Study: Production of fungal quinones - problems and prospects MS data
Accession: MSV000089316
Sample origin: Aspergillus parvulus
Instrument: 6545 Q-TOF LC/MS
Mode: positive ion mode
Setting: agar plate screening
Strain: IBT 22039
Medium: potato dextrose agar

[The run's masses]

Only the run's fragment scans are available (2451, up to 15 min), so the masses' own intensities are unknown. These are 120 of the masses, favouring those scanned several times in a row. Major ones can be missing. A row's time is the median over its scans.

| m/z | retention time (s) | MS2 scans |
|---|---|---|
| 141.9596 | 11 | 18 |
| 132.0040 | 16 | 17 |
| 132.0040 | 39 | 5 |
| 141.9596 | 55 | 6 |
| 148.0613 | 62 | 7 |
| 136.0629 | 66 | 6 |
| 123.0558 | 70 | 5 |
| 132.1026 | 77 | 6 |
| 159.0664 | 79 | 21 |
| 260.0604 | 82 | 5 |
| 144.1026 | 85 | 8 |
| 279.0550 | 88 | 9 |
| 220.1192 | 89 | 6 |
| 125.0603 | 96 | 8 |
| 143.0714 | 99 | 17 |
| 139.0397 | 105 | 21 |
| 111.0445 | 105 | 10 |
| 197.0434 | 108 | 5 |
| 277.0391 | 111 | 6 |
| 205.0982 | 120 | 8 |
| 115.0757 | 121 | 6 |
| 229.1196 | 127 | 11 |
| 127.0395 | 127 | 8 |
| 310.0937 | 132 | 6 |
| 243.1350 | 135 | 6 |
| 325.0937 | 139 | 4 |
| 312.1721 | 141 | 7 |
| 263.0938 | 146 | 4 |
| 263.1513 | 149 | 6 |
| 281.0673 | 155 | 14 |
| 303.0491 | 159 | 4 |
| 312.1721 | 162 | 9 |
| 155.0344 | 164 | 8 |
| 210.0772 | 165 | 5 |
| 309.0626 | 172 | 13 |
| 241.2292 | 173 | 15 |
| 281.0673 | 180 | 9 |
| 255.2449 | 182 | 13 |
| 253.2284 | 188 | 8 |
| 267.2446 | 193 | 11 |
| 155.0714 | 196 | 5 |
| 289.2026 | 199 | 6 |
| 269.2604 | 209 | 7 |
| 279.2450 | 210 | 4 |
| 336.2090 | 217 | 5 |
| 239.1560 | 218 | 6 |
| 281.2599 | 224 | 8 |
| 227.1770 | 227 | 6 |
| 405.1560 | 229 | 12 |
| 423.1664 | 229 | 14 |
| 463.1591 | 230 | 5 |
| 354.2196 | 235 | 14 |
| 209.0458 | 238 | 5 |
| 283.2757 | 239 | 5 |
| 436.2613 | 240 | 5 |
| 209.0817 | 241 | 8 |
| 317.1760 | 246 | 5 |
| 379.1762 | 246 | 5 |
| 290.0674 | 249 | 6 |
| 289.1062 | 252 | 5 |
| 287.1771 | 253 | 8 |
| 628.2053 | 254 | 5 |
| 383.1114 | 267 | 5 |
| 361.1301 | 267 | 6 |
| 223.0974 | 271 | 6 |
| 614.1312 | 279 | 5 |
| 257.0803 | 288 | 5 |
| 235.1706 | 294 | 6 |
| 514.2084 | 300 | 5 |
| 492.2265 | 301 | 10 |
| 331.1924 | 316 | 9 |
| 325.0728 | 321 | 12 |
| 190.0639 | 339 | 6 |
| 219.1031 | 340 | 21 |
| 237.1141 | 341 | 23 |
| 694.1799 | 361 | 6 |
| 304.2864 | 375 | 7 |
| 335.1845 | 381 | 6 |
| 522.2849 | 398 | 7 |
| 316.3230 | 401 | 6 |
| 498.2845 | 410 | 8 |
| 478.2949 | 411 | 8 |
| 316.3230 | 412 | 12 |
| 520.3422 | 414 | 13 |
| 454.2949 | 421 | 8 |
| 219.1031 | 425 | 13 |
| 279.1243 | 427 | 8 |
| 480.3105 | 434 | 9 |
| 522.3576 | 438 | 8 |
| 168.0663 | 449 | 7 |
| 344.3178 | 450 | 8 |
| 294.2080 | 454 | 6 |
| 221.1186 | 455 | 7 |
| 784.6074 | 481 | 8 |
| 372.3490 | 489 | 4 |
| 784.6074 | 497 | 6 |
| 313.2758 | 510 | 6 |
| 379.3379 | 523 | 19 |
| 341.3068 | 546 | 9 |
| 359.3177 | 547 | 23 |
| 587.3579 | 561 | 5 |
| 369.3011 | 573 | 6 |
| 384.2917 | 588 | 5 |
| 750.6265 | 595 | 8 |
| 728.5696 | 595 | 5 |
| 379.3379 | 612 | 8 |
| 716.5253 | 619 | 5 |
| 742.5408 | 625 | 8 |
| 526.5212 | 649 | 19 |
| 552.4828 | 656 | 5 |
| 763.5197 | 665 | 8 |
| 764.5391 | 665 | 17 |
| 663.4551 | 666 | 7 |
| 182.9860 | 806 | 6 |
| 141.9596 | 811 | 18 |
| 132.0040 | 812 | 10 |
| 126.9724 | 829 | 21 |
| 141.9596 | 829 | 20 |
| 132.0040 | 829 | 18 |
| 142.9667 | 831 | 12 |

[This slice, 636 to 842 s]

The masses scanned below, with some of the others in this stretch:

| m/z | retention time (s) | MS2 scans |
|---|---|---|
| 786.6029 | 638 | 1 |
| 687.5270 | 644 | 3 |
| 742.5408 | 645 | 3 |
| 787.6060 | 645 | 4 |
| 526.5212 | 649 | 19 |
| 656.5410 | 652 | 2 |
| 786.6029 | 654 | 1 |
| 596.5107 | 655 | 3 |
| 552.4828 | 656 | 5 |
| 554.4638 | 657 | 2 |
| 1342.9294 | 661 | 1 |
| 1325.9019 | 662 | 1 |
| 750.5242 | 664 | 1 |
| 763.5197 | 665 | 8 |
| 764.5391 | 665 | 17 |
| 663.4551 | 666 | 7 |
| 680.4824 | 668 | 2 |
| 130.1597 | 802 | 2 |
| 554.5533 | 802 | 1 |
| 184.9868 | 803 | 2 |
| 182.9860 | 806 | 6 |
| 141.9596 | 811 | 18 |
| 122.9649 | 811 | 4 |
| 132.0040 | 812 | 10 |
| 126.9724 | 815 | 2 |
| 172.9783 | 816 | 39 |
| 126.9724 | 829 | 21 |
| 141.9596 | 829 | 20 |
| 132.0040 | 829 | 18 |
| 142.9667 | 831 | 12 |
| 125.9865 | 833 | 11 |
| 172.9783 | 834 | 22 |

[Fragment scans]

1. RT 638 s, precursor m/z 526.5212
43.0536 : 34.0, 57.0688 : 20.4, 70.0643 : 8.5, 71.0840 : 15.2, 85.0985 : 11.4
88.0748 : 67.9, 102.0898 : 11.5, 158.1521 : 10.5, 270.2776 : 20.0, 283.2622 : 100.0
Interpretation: Ion formula C33H68NO3+; adduct and structure open. Confidence 0.98.
Peak assignments: m/z 43.0536 C3H7+ | m/z 57.0688 C4H9+ | m/z 71.0840 C5H11+ | m/z 158.1521 C9H20NO+ | m/z 270.2776 C17H36NO+ | m/z 283.2622 C18H35O2+

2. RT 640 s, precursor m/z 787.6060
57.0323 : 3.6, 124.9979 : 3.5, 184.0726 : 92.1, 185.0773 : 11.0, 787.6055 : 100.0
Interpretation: Ion formula C44H85NO8P+; adduct and structure open. Confidence 0.95. Likely class: Glycerophospholipids. The selected precursor is its M+1 isotope peak.

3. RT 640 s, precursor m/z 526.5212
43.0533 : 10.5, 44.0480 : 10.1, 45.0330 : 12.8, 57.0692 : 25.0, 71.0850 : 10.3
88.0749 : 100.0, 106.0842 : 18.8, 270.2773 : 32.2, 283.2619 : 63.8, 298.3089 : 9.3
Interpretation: Ion formula C33H68NO3+; adduct and structure open. Confidence 0.98.
Peak assignments: m/z 43.0533 C3H7+ | m/z 45.0330 C2H5O+ | m/z 57.0692 C4H9+ | m/z 71.0850 C5H11+ | m/z 270.2773 C17H36NO+ | m/z 283.2619 C18H35O2+ | m/z 298.3089 C19H40NO+

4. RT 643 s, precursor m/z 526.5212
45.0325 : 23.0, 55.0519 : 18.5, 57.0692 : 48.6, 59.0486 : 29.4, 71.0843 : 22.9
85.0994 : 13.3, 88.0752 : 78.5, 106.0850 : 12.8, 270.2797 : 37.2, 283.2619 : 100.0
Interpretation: Ion formula C33H68NO3+; adduct and structure open. Confidence 0.98.
Peak assignments: m/z 45.0325 C2H5O+ | m/z 57.0692 C4H9+ | m/z 59.0486 C3H7O+ | m/z 71.0843 C5H11+ | m/z 283.2619 C18H35O2+

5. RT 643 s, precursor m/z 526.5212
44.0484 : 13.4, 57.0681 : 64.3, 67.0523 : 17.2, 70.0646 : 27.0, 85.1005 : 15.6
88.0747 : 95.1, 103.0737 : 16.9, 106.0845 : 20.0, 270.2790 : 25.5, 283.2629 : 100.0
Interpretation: Ion formula C33H68NO3+; adduct and structure open. Confidence 0.98.
Peak assignments: m/z 85.1005 C6H13+ | m/z 103.0737 C5H11O2+ | m/z 283.2629 C18H35O2+

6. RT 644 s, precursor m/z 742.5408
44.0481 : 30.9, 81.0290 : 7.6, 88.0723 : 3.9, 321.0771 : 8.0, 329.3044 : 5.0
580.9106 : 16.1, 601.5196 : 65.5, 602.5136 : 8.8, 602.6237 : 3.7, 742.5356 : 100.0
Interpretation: Level 3: PE 36:3 | C41H76NO8P | [M+H]+. Only the total of carbons and double bonds is known.
Peak assignments: m/z 329.3044 C20H41O3+ | m/z 742.5356 precursor

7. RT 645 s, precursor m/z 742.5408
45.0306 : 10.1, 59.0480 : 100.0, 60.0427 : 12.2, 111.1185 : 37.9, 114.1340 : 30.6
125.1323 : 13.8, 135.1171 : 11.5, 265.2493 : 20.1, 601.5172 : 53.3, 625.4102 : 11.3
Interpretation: Lipid: PE 36:3 (C41H76NO8P, [M+H]+). Sum composition; the individual chains are not resolved.
Peak assignments: m/z 59.0480 C3H7O+ | m/z 125.1323 C9H17+ | m/z 265.2493 C18H33O+ | m/z 601.5172 C39H69O4+

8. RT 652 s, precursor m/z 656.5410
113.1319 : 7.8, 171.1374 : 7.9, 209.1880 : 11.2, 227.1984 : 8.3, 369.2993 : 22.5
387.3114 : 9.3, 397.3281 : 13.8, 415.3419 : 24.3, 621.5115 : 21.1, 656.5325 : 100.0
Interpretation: Low-mass fragments fit 171.1374 C10H19O2+, 113.1319 C8H17+.

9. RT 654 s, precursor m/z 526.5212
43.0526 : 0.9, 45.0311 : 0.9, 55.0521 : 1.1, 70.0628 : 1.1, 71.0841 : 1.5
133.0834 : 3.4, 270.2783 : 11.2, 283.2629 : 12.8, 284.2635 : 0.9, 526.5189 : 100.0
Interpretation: Ion formula C33H68NO3+; adduct and structure open. Confidence 0.97. Likely class: Fatty Acyls. A better scan would help confirm this.
Peak assignments: m/z 71.0841 C5H11+ | m/z 270.2783 C17H36NO+ | m/z 283.2629 C18H35O2+ | m/z 526.5189 precursor

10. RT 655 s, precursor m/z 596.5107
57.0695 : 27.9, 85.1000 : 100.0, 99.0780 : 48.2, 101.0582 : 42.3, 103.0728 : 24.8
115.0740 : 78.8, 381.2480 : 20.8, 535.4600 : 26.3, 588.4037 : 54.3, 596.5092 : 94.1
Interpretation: Tentative composition C32H70NO8+. A better scan would help confirm this. Confidence 0.66.
Structure candidates for C32H66O8 [M+NH4]+, most likely first: CCCCCCCCCCCCCCCCCCOCCOCCOCCOCCOCCOCCOCCO (0.40) | other (0.60)
Peak assignments: m/z 57.0695 C4H9+ | m/z 85.1000 C6H13+ | m/z 101.0582 C5H9O2+ | m/z 115.0740 C6H11O2+ | m/z 596.5092 precursor

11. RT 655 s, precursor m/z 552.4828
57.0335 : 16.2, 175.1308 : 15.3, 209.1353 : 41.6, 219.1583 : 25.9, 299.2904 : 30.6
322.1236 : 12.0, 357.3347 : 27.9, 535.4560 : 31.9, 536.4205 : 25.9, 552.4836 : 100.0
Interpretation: Low-mass fragments fit 57.0335 C3H5O+.

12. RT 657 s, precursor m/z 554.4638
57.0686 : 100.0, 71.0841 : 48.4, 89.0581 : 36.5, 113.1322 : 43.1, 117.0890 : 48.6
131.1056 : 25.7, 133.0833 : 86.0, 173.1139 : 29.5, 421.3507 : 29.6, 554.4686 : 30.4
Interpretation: Ion C29H64NO8+, likely [M+NH4]+ of C29H60O8; structure open. Confidence 0.74.
Peak assignments: m/z 57.0686 C4H9+ | m/z 71.0841 C5H11+ | m/z 113.1322 C8H17+ | m/z 131.1056 C7H15O2+ | m/z 421.3507 C23H49O6+

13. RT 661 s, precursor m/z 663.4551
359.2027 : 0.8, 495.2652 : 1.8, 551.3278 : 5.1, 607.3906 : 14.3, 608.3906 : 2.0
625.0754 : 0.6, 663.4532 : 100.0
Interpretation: Likely Tris(2,4-di-tert-butylphenyl)phosphate, CC(C)(C)c1ccc(OP(=O)(Oc2ccc(C(C)(C)C)cc2C(C)(C)C)Oc2ccc(C(C)(C)C)cc2C(C)(C)C)c(C(C)(C)C)c1 (C42H63O4P, [M+H]+).

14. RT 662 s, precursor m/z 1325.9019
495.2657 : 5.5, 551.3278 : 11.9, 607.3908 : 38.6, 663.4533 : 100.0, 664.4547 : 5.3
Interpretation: Comes out with scan 13, and together they fit one molecule, C42H63O4P, as [M+H]+ there and [2M+H]+ here. So this ion is probably C84H127O8P2+.

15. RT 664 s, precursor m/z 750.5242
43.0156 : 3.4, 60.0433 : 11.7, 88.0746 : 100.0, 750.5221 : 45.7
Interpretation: Low-mass fragments fit 88.0746 C4H10NO+, 60.0433 C2H6NO+.

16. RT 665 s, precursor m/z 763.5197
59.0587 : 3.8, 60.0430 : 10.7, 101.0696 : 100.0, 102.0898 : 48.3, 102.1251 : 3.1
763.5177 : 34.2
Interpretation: Low-mass fragments fit 101.0696 C4H9N2O+, 60.0430 C2H6NO+.

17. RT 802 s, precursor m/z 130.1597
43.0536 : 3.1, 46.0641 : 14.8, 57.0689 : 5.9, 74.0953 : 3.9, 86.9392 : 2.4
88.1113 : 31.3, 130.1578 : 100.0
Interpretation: Ion formula C8H20N+; adduct and structure open. Confidence 0.98. Likely class: Organonitrogen compounds. A better scan would help confirm this.
Peak assignments: m/z 43.0536 C3H7+ loss of C5H13N | m/z 46.0641 C2H8N+ loss of C6H12 | m/z 57.0689 C4H9+ loss of C4H11N | m/z 74.0953 C4H12N+ loss of C4H8 | m/z 88.1113 C5H14N+ loss of C3H6 | m/z 130.1578 precursor

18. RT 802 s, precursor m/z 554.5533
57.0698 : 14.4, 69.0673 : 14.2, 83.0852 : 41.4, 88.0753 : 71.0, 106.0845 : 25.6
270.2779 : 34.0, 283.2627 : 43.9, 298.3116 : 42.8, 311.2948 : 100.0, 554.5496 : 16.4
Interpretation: Ion formula C35H72NO3+; adduct and structure open. Confidence 0.99.
Peak assignments: m/z 57.0698 C4H9+ | m/z 83.0852 C6H11+ | m/z 270.2779 C17H36NO+ | m/z 283.2627 C18H35O2+ | m/z 554.5496 precursor

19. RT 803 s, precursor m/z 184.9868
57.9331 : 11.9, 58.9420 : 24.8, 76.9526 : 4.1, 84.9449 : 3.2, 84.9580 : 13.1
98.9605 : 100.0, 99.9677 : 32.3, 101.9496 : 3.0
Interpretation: Reads as inorganic or metal-containing ion. Confidence 0.80.

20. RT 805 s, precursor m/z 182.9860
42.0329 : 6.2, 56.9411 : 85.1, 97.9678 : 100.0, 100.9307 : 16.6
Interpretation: Reads as iron adduct ion (FeC5H7N2O2+). Confidence 0.81.

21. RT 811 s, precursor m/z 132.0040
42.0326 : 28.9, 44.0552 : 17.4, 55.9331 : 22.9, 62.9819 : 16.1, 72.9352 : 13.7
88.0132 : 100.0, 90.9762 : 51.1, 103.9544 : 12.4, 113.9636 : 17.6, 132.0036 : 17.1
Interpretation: Reads as inorganic or metal-containing ion. A better scan would help confirm this. Confidence 0.78.

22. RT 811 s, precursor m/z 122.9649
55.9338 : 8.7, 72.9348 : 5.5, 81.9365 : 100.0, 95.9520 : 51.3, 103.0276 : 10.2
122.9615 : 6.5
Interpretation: Reads as inorganic or metal-containing ion. Confidence 0.80.

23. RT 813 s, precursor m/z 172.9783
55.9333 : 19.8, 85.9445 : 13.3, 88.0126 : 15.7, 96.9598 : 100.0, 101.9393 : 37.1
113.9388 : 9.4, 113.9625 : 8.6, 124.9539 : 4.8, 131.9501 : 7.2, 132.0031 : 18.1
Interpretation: Reads as inorganic or metal-containing ion. Confidence 0.80.

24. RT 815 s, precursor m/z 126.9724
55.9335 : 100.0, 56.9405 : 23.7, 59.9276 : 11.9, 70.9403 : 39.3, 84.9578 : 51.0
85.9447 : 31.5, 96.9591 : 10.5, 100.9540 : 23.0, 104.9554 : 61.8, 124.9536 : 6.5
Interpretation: Reads as inorganic or metal-containing ion. Confidence 0.65.

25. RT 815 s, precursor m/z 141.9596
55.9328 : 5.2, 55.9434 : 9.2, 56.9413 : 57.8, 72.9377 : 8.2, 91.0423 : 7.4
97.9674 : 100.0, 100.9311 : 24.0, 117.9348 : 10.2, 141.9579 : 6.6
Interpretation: Reads as inorganic or metal-containing ion. Confidence 0.80.

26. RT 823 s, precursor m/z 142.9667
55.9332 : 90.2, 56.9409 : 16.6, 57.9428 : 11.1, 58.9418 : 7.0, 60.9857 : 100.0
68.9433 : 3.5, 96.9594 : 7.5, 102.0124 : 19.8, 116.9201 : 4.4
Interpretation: Tentative composition C3H5Cl2O2+. Some main peaks are unassigned, so the spectrum may be mixed.

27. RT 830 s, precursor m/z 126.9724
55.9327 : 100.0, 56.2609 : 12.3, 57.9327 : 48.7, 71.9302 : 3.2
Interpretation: Tentative composition C3H5Cl2O+. A better scan would help confirm this. Some main peaks are unassigned, so the spectrum may be mixed.

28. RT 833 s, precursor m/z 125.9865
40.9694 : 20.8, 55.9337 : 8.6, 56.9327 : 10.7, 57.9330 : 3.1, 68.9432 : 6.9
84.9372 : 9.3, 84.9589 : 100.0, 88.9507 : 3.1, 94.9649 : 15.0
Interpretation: Reads as inorganic or metal-containing ion. Confidence 0.80.

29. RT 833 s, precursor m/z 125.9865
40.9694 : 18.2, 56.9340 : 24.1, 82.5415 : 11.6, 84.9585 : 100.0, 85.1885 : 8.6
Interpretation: Reads as inorganic or metal-containing ion. Confidence 0.80.

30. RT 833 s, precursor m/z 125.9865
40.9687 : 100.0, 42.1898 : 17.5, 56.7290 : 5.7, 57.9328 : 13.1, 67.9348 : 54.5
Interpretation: Reads as inorganic or metal-containing ion. Confidence 0.80.

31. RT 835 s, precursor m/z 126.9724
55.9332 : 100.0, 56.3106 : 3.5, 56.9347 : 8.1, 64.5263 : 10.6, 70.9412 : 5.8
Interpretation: Tentative composition C3H5Cl2O+. A better scan would help confirm this. Some main peaks are unassigned, so the spectrum may be mixed.

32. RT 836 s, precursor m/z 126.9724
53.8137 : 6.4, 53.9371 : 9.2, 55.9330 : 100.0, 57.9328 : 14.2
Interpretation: Tentative composition C3H5Cl2O+. A better scan would help confirm this. Some main peaks are unassigned, so the spectrum may be mixed.

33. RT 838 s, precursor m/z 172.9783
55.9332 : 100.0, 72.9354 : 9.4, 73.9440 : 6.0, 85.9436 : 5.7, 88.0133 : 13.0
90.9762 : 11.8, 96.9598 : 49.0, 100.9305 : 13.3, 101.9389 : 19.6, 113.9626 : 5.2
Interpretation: Reads as inorganic or metal-containing ion. Confidence 0.80.

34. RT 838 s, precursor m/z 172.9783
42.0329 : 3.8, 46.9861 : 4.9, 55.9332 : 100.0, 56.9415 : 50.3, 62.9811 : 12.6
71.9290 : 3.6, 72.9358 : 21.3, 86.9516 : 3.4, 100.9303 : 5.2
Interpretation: Reads as inorganic or metal-containing ion. Confidence 0.80.

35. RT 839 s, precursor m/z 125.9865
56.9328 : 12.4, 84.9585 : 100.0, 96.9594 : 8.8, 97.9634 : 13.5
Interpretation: Reads as inorganic or metal-containing ion. Confidence 0.65.

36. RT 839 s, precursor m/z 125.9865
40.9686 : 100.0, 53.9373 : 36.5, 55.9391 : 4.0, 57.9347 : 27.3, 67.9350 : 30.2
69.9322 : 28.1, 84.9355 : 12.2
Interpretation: Reads as inorganic or metal-containing ion. Confidence 0.80.

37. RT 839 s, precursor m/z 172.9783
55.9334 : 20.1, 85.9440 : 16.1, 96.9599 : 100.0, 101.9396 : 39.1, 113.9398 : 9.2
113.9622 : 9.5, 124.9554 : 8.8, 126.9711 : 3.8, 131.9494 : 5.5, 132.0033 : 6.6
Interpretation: Reads as inorganic or metal-containing ion. Confidence 0.80.

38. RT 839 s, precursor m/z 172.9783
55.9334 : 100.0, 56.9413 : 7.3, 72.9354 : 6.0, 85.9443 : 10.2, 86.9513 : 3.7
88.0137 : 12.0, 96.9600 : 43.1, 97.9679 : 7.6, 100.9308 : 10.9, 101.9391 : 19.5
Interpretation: Reads as inorganic or metal-containing ion. Confidence 0.80.

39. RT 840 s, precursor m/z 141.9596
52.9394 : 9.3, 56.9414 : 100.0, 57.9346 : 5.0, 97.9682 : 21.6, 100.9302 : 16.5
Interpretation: Reads as inorganic or metal-containing ion. Confidence 0.80.

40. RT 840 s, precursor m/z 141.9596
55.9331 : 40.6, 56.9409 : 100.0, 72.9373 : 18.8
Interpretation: Reads as inorganic or metal-containing ion. Confidence 0.80.

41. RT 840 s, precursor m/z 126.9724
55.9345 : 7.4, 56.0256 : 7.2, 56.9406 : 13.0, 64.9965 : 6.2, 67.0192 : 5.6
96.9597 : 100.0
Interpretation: Reads as inorganic or metal-containing ion. Confidence 0.80.

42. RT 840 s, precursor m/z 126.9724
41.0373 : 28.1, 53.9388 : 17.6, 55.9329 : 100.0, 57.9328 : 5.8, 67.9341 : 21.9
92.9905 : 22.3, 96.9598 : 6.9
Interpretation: Tentative composition C3H5Cl2O+. A better scan would help confirm this. Some main peaks are unassigned, so the spectrum may be mixed.

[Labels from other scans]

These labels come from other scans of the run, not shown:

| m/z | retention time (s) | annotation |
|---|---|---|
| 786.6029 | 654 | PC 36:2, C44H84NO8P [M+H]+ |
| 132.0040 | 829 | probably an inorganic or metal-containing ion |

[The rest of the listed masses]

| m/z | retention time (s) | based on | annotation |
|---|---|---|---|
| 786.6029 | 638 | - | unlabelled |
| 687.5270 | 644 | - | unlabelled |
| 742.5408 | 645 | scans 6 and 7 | PE 36:3, C41H76NO8P [M+H]+ |
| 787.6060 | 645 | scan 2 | perhaps an isotope peak of C44H85NO8P+ |
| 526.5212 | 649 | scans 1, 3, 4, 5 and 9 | C33H68NO3+ |
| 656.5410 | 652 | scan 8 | unlabelled |
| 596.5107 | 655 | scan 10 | tentatively C32H70NO8+ |
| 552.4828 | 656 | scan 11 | unlabelled |
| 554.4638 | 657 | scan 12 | probably C29H60O8 [M+NH4]+ |
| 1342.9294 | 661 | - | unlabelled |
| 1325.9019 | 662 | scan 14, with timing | probably [2M+H]+ of the molecule that gives 663.4551 (likely Tris(2,4-di-tert-butylphenyl)phosphate), usually a lab contaminant |
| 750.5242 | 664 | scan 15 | unlabelled |
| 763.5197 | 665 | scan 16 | unlabelled |
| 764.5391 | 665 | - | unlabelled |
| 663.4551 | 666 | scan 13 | likely Tris(2,4-di-tert-butylphenyl)phosphate, C42H63O4P [M+H]+, usually a lab contaminant |
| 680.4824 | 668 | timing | probably [M+NH4]+ of the molecule that gives 663.4551 (likely Tris(2,4-di-tert-butylphenyl)phosphate), usually a lab contaminant |
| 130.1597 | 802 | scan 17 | probably C8H20N+ |
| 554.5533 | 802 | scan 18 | C35H72NO3+ |
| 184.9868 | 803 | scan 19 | probably an inorganic or metal-containing ion |
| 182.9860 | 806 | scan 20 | probably an iron adduct ion |
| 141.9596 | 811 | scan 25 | probably an inorganic or metal-containing ion |
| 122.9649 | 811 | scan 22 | probably an inorganic or metal-containing ion |
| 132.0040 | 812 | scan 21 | probably an inorganic or metal-containing ion |
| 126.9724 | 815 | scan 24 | probably an inorganic or metal-containing ion |
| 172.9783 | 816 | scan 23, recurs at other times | probably an inorganic or metal-containing ion (perhaps background, or a peak's tail) |
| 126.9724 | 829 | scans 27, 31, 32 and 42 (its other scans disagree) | tentatively C3H5Cl2O+ (the spectrum may be mixed) |
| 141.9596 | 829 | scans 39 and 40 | probably an inorganic or metal-containing ion |
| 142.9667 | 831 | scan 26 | tentatively C3H5Cl2O2+ (the spectrum may be mixed) |
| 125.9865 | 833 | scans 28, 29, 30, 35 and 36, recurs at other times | probably an inorganic or metal-containing ion (perhaps background, or a peak's tail) |
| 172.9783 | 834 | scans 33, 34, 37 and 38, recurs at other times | probably an inorganic or metal-containing ion (perhaps background, or a peak's tail) |

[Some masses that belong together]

- At 666 s, 3 masses probably come from one molecule, likely Tris(2,4-di-tert-butylphenyl)phosphate (C42H63O4P), usually a lab contaminant: 663.4551 [M+H]+, 680.4824 [M+NH4]+ and 1325.9019 [2M+H]+.